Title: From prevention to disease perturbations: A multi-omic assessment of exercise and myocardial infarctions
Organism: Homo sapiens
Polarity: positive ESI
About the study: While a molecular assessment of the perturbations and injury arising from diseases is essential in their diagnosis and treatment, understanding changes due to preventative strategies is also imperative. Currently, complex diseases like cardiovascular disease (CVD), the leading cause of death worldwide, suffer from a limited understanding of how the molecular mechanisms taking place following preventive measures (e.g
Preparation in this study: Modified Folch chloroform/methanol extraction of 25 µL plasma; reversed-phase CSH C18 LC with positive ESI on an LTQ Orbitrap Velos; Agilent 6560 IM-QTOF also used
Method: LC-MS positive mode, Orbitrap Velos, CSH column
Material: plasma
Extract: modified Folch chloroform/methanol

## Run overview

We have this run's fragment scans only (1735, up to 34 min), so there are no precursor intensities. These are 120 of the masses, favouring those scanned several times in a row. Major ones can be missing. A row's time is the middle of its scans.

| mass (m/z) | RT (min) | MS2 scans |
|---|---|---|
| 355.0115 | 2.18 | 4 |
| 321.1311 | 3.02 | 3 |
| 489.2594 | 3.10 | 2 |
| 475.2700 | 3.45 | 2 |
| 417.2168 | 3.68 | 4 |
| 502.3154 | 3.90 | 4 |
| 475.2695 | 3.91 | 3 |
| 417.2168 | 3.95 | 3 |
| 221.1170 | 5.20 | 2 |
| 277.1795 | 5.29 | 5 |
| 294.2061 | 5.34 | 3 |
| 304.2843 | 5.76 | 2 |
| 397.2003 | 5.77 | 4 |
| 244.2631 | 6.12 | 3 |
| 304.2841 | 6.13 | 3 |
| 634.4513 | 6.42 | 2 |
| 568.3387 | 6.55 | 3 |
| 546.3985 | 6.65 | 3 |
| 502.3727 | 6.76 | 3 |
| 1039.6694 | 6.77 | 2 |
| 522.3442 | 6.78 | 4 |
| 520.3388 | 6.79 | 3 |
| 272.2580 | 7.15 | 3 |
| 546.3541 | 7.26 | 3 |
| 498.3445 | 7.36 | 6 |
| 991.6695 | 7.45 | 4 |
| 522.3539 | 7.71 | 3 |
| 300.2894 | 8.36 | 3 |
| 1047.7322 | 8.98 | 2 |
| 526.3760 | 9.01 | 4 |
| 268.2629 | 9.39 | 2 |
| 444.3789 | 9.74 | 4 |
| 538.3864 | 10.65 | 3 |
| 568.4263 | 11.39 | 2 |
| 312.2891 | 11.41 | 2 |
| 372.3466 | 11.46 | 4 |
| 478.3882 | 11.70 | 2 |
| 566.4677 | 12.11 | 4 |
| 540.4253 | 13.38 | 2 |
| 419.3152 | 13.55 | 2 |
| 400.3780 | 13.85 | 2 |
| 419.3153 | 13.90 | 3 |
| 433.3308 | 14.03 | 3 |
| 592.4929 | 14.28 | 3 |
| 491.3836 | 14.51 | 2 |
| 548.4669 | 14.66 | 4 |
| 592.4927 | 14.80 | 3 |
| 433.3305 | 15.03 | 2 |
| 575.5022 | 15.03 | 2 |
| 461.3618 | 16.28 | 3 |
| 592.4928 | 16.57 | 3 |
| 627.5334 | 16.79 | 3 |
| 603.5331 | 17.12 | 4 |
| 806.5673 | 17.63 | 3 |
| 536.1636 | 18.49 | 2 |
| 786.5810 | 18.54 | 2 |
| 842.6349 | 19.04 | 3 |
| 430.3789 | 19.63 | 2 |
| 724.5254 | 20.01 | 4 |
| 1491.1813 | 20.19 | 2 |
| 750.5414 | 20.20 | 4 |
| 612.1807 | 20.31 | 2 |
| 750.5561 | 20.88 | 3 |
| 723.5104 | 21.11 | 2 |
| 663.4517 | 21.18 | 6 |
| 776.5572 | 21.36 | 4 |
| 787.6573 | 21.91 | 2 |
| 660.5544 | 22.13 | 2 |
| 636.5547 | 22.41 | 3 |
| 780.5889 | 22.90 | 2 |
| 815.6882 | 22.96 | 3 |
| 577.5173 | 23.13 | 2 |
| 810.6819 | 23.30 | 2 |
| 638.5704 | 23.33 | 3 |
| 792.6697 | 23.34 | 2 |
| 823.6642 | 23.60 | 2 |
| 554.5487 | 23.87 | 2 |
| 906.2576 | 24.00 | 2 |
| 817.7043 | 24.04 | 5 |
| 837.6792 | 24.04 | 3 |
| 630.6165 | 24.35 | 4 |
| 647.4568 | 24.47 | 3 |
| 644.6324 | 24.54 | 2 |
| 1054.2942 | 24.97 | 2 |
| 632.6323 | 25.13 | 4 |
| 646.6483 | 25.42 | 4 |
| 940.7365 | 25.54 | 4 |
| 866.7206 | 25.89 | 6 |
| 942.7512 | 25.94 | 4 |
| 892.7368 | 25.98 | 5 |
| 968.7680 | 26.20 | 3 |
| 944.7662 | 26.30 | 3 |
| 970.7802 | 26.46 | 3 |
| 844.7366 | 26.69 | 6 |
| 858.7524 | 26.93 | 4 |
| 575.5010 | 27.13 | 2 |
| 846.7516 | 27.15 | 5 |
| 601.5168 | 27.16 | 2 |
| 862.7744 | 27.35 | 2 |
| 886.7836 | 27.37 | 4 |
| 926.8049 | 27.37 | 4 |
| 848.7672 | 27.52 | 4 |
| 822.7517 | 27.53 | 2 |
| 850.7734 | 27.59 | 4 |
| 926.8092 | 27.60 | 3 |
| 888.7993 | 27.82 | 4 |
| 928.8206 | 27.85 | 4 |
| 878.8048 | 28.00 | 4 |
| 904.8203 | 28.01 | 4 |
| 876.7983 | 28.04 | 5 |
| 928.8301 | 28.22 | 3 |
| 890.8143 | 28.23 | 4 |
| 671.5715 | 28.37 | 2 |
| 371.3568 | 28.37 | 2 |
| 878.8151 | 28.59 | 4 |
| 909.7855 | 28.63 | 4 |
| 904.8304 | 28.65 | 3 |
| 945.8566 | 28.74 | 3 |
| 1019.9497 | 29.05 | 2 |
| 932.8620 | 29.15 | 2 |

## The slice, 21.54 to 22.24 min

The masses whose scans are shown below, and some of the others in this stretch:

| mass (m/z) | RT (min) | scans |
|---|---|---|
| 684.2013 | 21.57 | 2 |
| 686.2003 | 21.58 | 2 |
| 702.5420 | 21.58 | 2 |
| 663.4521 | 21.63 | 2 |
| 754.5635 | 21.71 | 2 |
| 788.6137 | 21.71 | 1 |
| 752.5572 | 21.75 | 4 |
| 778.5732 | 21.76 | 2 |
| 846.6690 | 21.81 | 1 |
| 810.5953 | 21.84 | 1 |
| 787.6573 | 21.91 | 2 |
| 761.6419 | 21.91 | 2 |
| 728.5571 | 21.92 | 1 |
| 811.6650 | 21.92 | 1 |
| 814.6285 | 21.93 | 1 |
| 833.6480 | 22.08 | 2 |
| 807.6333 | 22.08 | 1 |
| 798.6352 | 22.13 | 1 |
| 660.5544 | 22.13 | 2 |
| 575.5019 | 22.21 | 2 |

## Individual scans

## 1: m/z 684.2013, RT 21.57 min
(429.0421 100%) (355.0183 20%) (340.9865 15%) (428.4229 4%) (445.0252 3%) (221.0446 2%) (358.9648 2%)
Reads as siloxane background ion. This scan alone may not settle the call.

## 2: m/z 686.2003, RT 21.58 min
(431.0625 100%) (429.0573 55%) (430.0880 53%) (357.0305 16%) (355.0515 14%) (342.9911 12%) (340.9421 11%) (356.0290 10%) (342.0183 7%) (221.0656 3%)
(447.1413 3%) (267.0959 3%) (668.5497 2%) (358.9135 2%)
Reads as siloxane background ion. This scan alone may not settle the call.

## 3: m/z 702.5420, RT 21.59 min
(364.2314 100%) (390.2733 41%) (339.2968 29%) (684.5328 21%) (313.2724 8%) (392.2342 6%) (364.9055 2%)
Ion C39H77NO7P+, likely [M+H]+ of C39H76NO7P; structure open. This scan alone may not settle the call.
Peaks: 684.5328 C39H75NO6P+ (loss of H2O) | 313.2724 C19H37O3+

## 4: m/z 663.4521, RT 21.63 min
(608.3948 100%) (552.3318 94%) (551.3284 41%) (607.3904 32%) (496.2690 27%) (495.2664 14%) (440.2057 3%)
Tentative composition C42H64O4P+.

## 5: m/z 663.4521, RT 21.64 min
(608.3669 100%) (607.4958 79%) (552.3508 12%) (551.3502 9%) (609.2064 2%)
Tentative composition C42H64O4P+. This scan alone may not settle the call. Some main peaks are unassigned, so the spectrum may be mixed.

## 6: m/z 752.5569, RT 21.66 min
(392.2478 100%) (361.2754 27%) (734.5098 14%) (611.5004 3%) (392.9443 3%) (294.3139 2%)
Tentative composition C43H79NO7P+.
Peaks: 392.2478 C23H37O3P+•

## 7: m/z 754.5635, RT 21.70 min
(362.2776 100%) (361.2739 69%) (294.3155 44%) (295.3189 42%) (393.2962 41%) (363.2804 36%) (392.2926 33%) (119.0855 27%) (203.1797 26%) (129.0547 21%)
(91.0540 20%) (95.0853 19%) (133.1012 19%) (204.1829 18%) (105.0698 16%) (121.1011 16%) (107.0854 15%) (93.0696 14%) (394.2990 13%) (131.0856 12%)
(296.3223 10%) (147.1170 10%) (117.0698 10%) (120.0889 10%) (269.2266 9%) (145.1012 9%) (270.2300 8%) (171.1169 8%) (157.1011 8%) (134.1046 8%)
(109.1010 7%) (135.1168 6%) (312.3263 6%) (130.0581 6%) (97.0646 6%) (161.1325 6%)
Small ions: 171.1169 C13H15+, 161.1325 C12H17+, 157.1011 C12H13+, 147.1170 C11H15+, 145.1012 C11H13+, 135.1168 C10H15+, 133.1012 C10H13+, 131.0856 C10H11+, 129.0547 C6H9O3+, 121.1011 C9H13+, 119.0855 C9H11+, 117.0698 C9H9+, 109.1010 C8H13+, 107.0854 C8H11+, 105.0698 C8H9+, 97.0646 C6H9O+, 95.0853 C7H11+, 93.0696 C7H9+, 91.0540 C7H7+. Commonly read as 91.0540 (benzyl or tropylium), though other structures fit.

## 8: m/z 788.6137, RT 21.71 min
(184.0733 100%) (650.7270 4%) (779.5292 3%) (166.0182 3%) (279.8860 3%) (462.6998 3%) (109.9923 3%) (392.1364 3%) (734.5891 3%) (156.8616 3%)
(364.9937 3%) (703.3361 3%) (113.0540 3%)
[M+H]+ of PC 36:1, C44H86NO8P (rule-based lipid annotation).
Peaks: 184.0733 C5H15NO4P+

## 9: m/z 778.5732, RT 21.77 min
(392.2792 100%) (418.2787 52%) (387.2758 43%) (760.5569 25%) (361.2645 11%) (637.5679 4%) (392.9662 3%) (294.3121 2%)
A weak lead: PE 40:4, C45H82NO8P, [M+H-H2O]+. This scan alone may not settle the call.
Peaks: 392.2792 C23H38NO4+ | 387.2758 C24H37NO3+•

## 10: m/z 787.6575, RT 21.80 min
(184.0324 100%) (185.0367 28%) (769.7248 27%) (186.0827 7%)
Tentative composition C45H90N2O6P+. What was isolated is the M+2 isotope of that ion.

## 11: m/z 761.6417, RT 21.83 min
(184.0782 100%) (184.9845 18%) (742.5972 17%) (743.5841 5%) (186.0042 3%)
Tentative composition C43H88N2O6P+. What was isolated is the M+2 isotope of that ion.

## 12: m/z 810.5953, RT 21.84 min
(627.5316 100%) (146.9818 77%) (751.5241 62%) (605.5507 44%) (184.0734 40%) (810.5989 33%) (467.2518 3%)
Ion formula C44H86NNaO8P+; adduct and structure open. This scan alone may not settle the call.
Peaks: 810.5989 precursor | 751.5241 C41H77NaO8P+ (loss of C3H9N) | 627.5316 C39H72NaO4+ (loss of C5H14NO4P) | 605.5507 C39H73O4+ | 146.9818 C2H5NaO4P+

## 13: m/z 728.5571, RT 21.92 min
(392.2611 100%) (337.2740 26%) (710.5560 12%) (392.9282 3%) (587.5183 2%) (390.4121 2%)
Tentative composition C41H79NO7P+.
Peaks: 337.2740 C21H37O3+

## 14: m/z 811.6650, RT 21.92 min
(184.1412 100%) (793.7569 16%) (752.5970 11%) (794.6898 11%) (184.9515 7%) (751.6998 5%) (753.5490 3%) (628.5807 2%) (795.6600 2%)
Tentative composition C47H92N2O6P+. This scan alone may not settle the call. Some main peaks are unassigned, so the spectrum may be mixed.

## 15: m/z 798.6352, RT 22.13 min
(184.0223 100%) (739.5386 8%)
Tentative composition C46H89NO7P+. This scan alone may not settle the call.

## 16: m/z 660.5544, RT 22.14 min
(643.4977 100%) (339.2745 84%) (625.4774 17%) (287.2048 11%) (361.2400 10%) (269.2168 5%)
Tentative composition C41H74NO5+. Some main peaks are unassigned, so the spectrum may be mixed.

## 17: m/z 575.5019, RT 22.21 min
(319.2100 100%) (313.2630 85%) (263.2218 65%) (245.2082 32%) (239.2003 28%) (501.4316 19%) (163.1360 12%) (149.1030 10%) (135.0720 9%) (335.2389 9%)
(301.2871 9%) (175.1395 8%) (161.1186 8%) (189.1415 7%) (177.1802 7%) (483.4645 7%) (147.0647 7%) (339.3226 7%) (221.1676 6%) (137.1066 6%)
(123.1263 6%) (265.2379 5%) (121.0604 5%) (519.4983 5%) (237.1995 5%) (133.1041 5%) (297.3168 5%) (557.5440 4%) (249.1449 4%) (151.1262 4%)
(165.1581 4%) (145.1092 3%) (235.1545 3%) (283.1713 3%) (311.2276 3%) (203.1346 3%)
Ion formula C37H67O4+; adduct and structure open. This scan alone may not settle the call. Some main peaks are unassigned, so the spectrum may be mixed.

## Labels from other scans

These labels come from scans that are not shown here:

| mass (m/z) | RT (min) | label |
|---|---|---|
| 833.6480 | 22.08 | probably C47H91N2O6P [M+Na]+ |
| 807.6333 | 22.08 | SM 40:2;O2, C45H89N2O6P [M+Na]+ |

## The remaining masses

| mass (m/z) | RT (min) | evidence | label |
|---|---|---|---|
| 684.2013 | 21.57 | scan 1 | probably a siloxane background ion |
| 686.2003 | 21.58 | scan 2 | probably a siloxane background ion |
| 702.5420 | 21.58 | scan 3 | probably C39H76NO7P [M+H]+ |
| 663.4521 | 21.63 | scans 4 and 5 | tentatively C42H64O4P+ |
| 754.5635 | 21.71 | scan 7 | no label |
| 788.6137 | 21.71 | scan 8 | PC 36:1, C44H86NO8P [M+H]+ |
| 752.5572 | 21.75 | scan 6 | tentatively C43H79NO7P+ |
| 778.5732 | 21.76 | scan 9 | tentatively PE 40:4, C45H82NO8P [M+H-H2O]+ |
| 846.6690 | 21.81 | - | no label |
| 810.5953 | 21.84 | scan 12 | probably C44H86NNaO8P+ |
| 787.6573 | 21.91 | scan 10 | perhaps an isotope peak of C45H90N2O6P+ |
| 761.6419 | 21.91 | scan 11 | perhaps an isotope peak of C43H88N2O6P+ |
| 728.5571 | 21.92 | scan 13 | tentatively C41H79NO7P+ |
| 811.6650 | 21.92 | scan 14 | tentatively C47H92N2O6P+ (the spectrum may be mixed) |
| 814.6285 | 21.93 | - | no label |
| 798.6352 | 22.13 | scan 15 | tentatively C46H89NO7P+ |
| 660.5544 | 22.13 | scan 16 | tentatively C41H74NO5+ (the spectrum may be mixed) |
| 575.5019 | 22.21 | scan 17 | probably C37H67O4+ (the spectrum may be mixed) |